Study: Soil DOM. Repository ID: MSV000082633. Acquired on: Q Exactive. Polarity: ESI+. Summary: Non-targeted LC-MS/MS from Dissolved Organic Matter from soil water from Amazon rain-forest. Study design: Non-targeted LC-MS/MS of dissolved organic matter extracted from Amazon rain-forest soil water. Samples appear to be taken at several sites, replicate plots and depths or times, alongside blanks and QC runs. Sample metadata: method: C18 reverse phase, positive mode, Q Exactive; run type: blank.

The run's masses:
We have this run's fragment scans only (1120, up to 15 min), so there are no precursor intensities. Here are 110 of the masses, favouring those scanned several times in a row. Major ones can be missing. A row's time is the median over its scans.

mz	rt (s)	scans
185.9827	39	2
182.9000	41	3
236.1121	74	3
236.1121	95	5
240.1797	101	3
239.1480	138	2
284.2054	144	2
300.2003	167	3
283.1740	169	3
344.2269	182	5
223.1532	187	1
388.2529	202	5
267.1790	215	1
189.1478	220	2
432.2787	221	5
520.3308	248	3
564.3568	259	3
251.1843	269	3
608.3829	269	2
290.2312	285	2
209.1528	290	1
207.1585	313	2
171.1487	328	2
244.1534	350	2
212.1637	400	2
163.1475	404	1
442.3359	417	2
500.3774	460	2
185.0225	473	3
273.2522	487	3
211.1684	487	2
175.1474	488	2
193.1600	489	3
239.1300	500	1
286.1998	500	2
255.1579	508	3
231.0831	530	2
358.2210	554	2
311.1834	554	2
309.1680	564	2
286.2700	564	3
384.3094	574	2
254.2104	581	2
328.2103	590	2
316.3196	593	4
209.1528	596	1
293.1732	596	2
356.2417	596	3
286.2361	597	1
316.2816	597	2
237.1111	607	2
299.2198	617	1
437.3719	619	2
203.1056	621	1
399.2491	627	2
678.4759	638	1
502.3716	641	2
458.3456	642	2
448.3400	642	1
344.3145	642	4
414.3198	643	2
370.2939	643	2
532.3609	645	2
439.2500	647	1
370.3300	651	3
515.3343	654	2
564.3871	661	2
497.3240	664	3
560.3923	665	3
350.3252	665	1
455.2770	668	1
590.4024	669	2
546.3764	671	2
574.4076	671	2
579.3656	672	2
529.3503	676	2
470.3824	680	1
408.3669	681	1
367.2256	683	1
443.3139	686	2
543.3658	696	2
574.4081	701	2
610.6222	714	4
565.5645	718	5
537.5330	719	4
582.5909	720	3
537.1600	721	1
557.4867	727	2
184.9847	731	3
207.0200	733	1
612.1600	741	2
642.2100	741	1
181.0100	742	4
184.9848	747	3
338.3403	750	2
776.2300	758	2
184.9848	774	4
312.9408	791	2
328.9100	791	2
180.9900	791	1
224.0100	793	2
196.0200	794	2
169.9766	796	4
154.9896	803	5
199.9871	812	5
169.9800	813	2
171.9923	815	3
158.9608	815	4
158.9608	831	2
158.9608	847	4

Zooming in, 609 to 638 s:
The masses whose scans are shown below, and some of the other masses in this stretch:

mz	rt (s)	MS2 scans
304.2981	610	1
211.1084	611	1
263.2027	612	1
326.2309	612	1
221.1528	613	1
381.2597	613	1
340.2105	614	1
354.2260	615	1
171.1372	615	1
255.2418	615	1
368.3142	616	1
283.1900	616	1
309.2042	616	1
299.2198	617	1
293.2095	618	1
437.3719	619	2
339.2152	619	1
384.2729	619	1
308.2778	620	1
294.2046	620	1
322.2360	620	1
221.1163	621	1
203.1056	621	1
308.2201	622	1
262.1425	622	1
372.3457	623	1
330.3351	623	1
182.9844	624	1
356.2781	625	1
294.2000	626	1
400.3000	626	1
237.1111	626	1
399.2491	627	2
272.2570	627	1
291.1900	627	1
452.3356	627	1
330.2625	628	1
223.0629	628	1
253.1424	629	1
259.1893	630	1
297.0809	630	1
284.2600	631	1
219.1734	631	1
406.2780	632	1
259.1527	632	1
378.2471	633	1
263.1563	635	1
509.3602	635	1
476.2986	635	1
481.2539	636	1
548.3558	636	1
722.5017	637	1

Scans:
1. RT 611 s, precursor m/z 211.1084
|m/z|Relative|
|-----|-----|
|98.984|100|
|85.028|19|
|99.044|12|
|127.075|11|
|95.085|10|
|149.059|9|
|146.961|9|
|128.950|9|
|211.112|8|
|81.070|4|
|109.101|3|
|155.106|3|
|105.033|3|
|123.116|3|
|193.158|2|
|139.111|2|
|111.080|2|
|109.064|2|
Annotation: Likely formula C8H19O4P ([M+H]+, ion C8H20O4P+). Confidence 0.90.
Chance of each structure for C8H19O4P [M+H]+: Di-n-butyl phosphate, CCCCOP(=O)(O)OCCCC 28%; Octyl dihydrogen phosphate, CCCCCCCCOP(=O)(O)O 3%; not listed 69%
Assigned peaks: 81.070 C6H9+; 95.085 C7H11+; 98.984 H4O4P+

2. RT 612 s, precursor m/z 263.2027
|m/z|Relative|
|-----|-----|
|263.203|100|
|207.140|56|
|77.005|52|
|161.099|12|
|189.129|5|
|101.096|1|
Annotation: Losses from the precursor: C4H8 to 207.140. Candidate ion formulas, none certain: C14H31O2S+ 0.43. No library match.

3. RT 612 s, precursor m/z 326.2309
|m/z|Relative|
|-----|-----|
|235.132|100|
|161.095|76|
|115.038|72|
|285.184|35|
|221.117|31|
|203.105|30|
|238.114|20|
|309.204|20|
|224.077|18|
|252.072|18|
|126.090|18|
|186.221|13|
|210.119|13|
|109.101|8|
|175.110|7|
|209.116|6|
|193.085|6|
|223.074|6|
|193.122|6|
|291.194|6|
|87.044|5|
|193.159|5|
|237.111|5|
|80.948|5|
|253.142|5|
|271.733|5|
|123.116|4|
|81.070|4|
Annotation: Tentative composition C18H32NO4+.

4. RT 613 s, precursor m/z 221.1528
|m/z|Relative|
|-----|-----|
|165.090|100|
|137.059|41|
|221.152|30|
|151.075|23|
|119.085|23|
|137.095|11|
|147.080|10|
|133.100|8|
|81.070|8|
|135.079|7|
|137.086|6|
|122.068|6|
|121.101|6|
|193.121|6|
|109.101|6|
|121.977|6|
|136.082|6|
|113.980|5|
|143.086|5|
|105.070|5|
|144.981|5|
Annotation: Tentatively 2,6-Di-tert-butyl-1,4-benzoquinone, CC(C)(C)C1=CC(=O)C=C(C(C)(C)C)C1=O (C14H20O2, [M+H]+). Confidence 0.61.
Chance of each structure for C14H20O2 [M+H]+: 2,6-Di-tert-butyl-1,4-benzoquinone, CC(C)(C)C1=CC(=O)C=C(C(C)(C)C)C1=O 61%; CC(C)(C)C1=CC(=O)C(C(C)(C)C)=CC1=O 7%; 2,2,5,7,8-Pentamethyl-6-chromanol, Cc1c(C)c2c(c(C)c1O)CCC(C)(C)O2 6%; 2,6-di(butan-2-yl)cyclohexa-2,5-diene-1,4-dione, CCC(C)C1=CC(=O)C=C(C(C)CC)C1=O 4%; not listed 22%
Assigned peaks: 81.070 C6H9+; 105.070 C8H9+; 109.101 C8H13+; 119.085 C9H11+; 121.101 C9H13+; 133.100 C10H13+ loss of C4H8O2; 135.079 C9H11O+ loss of C5H10O; 137.059 C8H9O2+ loss of C6H12; 137.095 C9H13O+ loss of C5H8O; 143.086 C11H11+; 147.080 C10H11O+ loss of C4H10O; 151.075 C9H11O2+ loss of C5H10; 165.090 C10H13O2+ loss of C4H8; 193.121 C12H17O2+ loss of C2H4; 221.152 precursor

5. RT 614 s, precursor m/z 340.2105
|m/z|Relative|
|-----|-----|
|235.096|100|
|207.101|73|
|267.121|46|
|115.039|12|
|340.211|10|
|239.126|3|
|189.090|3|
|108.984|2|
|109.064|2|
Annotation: Tentative composition C18H30NO5+. Confidence 0.51.
Assigned peaks: 115.039 C5H7O3+; 207.101 C12H15O3+; 267.121 C14H19O5+ loss of C4H11N; 340.211 precursor

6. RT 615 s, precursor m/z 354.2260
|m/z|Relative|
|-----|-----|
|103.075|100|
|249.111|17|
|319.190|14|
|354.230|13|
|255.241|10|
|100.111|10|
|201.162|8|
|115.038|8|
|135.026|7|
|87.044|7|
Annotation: Losses from the precursor: H2O + NH3 to 319.190. Candidate ion formulas, none certain: C19H32NO5+ 0.62. Under C19H32NO5+: peaks explained: 319.190 C19H27O4+, 201.162 C15H21+, 115.038 C5H7O3+, 103.075 C5H11O2+, 87.044 C4H7O2+. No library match.

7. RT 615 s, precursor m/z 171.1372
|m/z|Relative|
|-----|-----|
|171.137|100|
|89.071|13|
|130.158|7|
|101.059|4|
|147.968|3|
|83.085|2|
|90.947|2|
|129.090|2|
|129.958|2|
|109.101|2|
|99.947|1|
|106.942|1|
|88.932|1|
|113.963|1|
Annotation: Likely formula C10H18O2 ([M+H]+, ion C10H19O2+).

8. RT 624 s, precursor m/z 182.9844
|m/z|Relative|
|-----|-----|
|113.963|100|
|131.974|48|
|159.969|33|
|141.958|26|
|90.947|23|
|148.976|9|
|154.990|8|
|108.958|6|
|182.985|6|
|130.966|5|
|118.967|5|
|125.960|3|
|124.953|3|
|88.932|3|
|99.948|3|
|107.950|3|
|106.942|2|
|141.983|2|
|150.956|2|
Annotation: Reads as iron adduct ion (FeC5H7N2O2+). Confidence 0.91.

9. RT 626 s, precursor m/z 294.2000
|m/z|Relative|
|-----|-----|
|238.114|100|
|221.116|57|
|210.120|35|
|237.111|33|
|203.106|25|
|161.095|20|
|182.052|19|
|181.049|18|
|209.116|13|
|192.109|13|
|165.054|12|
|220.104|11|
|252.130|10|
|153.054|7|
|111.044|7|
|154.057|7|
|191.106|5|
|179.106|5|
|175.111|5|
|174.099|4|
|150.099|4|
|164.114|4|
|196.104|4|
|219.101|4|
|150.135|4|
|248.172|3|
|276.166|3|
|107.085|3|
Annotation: No confident formula. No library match.

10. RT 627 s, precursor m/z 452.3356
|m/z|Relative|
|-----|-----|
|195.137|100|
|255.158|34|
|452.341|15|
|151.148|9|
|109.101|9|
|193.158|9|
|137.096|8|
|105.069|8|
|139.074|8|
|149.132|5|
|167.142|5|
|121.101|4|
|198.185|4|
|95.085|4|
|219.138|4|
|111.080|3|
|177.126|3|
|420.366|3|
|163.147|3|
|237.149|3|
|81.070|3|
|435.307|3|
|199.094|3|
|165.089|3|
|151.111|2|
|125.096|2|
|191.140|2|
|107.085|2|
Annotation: Tentative composition C26H46NO5+. Confidence 0.83.
Assigned peaks: 105.069 C8H9+; 109.101 C8H13+; 121.101 C9H13+; 137.096 C9H13O+; 139.074 C8H11O2+; 149.132 C11H17+; 151.148 C11H19+; 167.142 C11H19O+; 193.158 C13H21O+; 195.137 C12H19O2+; 255.158 C14H23O4+

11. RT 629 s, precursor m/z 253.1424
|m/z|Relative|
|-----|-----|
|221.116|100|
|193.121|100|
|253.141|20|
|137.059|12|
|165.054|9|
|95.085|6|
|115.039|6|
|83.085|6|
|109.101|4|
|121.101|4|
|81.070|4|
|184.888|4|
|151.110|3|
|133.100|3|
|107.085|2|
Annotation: Likely formula C14H20O4 ([M+H]+, ion C14H21O4+). Confidence 0.98.
Chance of each structure for C14H20O4 [M+H]+: COC(=O)CCC(=O)C1=C(C)C(=O)CCC1(C)C (in silico) 9%; COC(=O)C1(C)CC2C(=O)CC1(C)C(=O)C2(C)C 7%; not listed 84%
Assigned peaks: 83.085 C6H11+; 95.085 C7H11+; 109.101 C8H13+; 115.039 C5H7O3+; 137.059 C8H9O2+; 165.054 C9H9O3+ loss of C5H12O; 193.121 C12H17O2+ loss of C2H4O2; 221.116 C13H17O3+ loss of CH4O; 253.141 precursor

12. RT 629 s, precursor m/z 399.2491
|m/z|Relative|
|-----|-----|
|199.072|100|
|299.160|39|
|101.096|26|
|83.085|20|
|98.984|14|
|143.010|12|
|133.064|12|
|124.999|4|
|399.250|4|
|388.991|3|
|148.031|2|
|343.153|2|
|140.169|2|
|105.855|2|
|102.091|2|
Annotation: Neutral formula C18H39O7P ([M+H]+); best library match Tri(butoxyethyl)phosphate, SMILES CCCCOCCOP(=O)(OCCOCCCC)OCCOCCCC. A positional isomer or stereoisomer could give the same spectrum.
Assigned peaks: 83.085 C6H11+; 98.984 H4O4P+; 101.096 C6H13O+; 124.999 C2H6O4P+; 143.010 C2H8O5P+; 199.072 C6H16O5P+; 299.160 C12H28O6P+; 399.250 precursor

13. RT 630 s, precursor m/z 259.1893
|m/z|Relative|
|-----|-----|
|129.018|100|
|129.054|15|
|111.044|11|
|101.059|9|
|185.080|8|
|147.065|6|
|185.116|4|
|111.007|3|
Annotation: Likely formula C14H26O4 ([M+H]+, ion C14H27O4+).

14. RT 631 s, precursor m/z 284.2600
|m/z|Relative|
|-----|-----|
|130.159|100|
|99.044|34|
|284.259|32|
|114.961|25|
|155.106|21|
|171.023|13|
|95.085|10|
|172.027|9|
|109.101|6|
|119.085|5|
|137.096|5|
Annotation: No confident formula. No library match.

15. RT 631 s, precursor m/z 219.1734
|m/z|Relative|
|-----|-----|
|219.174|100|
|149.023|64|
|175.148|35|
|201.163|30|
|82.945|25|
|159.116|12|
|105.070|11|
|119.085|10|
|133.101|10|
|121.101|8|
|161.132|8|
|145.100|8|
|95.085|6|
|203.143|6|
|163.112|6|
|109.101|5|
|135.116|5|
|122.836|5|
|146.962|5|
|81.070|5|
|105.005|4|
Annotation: The ion is C15H23O+. Confidence 1.00.
Assigned peaks: 81.070 C6H9+; 95.085 C7H11+; 105.070 C8H9+; 109.101 C8H13+; 119.085 C9H11+; 121.101 C9H13+ loss of C6H10O; 133.101 C10H13+ loss of C5H10O; 135.116 C10H15+ loss of C5H8O; 145.100 C11H13+ loss of C4H10O; 159.116 C12H15+ loss of C3H8O; 161.132 C12H17+ loss of C3H6O; 163.112 C11H15O+ loss of C4H8; 175.148 C13H19+ loss of C2H4O; 201.163 C15H21+ loss of H2O; 203.143 C14H19O+ loss of CH4; 219.174 precursor

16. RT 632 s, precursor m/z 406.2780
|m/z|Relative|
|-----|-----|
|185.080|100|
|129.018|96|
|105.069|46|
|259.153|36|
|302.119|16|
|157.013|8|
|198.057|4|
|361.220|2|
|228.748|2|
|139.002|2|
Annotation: Likely formula C20H36O7 ([M+NH4]+, ion C20H40NO7+). Confidence 0.97. Class: Carboxylic acids and derivatives.
Chance of each structure for C20H36O7 [M+NH4]+: CCCCCCOC(=O)C(O)(CC(=O)OCCCC)CC(=O)OCCCC 28%; CCCCCCOC(=O)CC(O)(CC(=O)OCCCC)C(=O)OCCCC (in silico) 15%; tributyl 2-ethoxypropane-1,2,3-tricarboxylate, CCCCOC(=O)CC(CC(=O)OCCCC)(OCC)C(=O)OCCCC 4%; not listed 53%
Assigned peaks: 105.069 C8H9+; 129.018 C5H5O4+; 157.013 C6H5O5+; 185.080 C9H13O4+; 259.153 C13H23O5+

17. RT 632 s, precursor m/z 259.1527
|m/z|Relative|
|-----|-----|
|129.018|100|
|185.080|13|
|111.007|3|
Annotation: Likely formula C13H22O5 ([M+H]+, ion C13H23O5+). Confidence 0.96. Class: Keto acids and derivatives.
Chance of each structure for C13H22O5 [M+H]+: bis(2-methylpropyl) 3-oxopentanedioate, CC(C)COC(=O)CC(=O)CC(=O)OCC(C)C 13%; dibutyl 3-oxopentanedioate, CCCCOC(=O)CC(=O)CC(=O)OCCCC 8%; dibutyl 2-acetylpropanedioate, CCCCOC(=O)C(C(C)=O)C(=O)OCCCC 6%; bis(2-methylpropyl) 2-acetylpropanedioate, CC(=O)C(C(=O)OCC(C)C)C(=O)OCC(C)C 5%; not listed 68%
Assigned peaks: 129.018 C5H5O4+; 185.080 C9H13O4+ loss of C4H10O

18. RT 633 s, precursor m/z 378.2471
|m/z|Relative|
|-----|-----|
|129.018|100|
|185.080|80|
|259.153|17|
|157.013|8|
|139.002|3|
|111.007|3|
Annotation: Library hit: Tributyl citrate; C18H32O7; [M+NH4]+; CCCCOC(=O)CC(O)(CC(=O)OCCCC)C(=O)OCCCC.
Assigned peaks: 111.007 C5H3O3+; 129.018 C5H5O4+; 157.013 C6H5O5+; 185.080 C9H13O4+; 259.153 C13H23O5+

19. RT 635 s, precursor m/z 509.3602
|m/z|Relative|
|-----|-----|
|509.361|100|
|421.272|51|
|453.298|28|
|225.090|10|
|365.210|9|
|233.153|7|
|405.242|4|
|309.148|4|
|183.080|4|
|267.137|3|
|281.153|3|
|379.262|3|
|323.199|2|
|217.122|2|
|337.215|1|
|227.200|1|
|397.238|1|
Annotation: Level 4: C33H49O4+.
Assigned peaks: 183.080 C13H11O+; 217.122 C14H17O2+; 225.090 C15H13O2+; 233.153 C15H21O2+; 267.137 C18H19O2+; 281.153 C19H21O2+; 309.148 C20H21O3+; 323.199 C22H27O2+; 365.210 C24H29O3+; 379.262 C26H35O2+; 421.272 C28H37O3+ loss of C5H12O; 453.298 C29H41O4+ loss of C4H8; 509.361 precursor

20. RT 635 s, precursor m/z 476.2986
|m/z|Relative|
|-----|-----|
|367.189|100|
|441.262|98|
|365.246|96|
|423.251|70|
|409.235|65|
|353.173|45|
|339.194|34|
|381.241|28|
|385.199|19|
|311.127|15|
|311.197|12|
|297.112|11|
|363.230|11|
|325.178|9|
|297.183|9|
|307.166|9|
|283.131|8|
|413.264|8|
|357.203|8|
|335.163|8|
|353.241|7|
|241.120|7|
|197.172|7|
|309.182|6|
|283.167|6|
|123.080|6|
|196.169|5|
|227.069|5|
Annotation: Likely formula C27H38O6 ([M+NH4]+, ion C27H42NO6+). Confidence 0.80.
Assigned peaks: 123.080 C8H11O+; 196.169 C12H22NO+; 227.069 C14H11O3+; 283.167 C19H23O2+; 297.183 C20H25O2+; 357.203 C22H29O4+; 363.230 C25H31O2+; 365.246 C25H33O2+; 381.241 C25H33O3+; 409.235 C26H33O4+; 423.251 C27H35O4+ loss of 2 H2O + NH3; 441.262 C27H37O5+ loss of H2O + NH3

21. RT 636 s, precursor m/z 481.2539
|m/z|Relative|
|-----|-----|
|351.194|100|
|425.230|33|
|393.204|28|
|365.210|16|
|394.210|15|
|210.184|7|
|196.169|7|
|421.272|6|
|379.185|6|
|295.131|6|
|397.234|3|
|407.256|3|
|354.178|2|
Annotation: Comes out with scan 20, and the two masses fit one molecule, C27H38O6, as [M+NH4]+ there and [M+Na]+ here. That would make the ion C27H38NaO6+.
Assigned peaks: 295.131 C19H19O3+; 351.194 C23H27O3+; 365.210 C24H29O3+; 379.185 C22H28NaO4+; 393.204 C25H29O4+; 394.210 C23H31NaO4+•; 425.230 C26H33O5+

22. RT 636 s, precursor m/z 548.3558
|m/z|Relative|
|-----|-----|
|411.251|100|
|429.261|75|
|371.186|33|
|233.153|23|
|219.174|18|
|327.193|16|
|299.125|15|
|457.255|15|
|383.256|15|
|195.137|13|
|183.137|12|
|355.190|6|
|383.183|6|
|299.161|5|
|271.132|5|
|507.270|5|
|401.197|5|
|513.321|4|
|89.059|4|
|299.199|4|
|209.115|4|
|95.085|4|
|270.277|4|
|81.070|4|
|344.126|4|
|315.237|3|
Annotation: Tentative composition C31H50NO7+. Confidence 0.80.
Assigned peaks: 183.137 C11H19O2+; 195.137 C12H19O2+; 219.174 C15H23O+; 233.153 C15H21O2+; 271.132 C17H19O3+; 299.125 C18H19O4+; 383.256 C25H35O3+; 429.261 C26H37O5+

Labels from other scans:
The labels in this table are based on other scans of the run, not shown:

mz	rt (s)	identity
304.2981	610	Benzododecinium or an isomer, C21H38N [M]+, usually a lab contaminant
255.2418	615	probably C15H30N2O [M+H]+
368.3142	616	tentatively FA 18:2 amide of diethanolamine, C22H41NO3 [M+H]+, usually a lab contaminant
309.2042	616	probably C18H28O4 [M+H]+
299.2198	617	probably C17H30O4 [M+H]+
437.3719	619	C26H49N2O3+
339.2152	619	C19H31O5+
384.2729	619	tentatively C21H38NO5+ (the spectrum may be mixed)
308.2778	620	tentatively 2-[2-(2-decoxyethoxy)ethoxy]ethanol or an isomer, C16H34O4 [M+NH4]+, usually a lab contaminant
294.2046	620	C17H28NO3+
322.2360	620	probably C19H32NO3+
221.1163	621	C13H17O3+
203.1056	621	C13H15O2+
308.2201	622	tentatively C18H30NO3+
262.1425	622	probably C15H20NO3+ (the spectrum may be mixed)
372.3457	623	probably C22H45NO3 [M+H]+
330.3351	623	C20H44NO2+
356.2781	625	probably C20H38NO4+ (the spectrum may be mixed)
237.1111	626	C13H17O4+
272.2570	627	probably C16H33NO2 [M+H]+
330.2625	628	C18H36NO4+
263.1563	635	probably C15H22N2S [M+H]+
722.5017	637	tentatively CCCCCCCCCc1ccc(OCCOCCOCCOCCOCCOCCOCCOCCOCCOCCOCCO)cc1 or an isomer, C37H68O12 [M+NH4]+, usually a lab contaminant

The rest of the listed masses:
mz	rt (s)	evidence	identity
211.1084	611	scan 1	probably C8H19O4P [M+H]+
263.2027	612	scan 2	unknown
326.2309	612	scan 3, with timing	probably [M+NH4]+ of the molecule that gives 309.2042 (C18H28O4)
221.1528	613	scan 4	tentatively 2,6-Di-tert-butyl-1,4-benzoquinone, C14H20O2 [M+H]+, usually a lab contaminant
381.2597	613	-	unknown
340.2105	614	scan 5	tentatively C18H30NO5+
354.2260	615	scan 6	unknown
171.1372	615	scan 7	probably C10H18O2 [M+H]+
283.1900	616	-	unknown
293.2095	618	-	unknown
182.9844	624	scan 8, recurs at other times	probably an iron adduct ion (perhaps background, or a peak's tail)
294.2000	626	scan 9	unknown
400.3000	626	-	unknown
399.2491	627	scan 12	putatively Tri(butoxyethyl)phosphate, C18H39O7P [M+H]+, usually a lab contaminant
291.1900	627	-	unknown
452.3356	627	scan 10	tentatively C26H46NO5+
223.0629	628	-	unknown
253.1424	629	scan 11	probably C14H20O4 [M+H]+
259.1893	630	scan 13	probably C14H26O4 [M+H]+
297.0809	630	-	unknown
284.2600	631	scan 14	unknown
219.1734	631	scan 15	C15H23O+
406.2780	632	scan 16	probably C20H36O7 [M+NH4]+
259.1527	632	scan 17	probably C13H22O5 [M+H]+
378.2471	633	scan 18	putatively Tributyl citrate, C18H32O7 [M+NH4]+, usually a lab contaminant
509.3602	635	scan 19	C33H49O4+
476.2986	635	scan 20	probably C27H38O6 [M+NH4]+
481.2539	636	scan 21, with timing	probably [M+Na]+ of the molecule that gives 476.2986 (C27H38O6)
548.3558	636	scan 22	tentatively C31H50NO7+

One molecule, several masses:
- At 616 s, 2 masses probably come from one molecule, C18H28O4: 309.2042 [M+H]+ and 326.2309 [M+NH4]+.
- At 635 s, 2 masses probably come from one molecule, C27H38O6: 476.2986 [M+NH4]+ and 481.2539 [M+Na]+.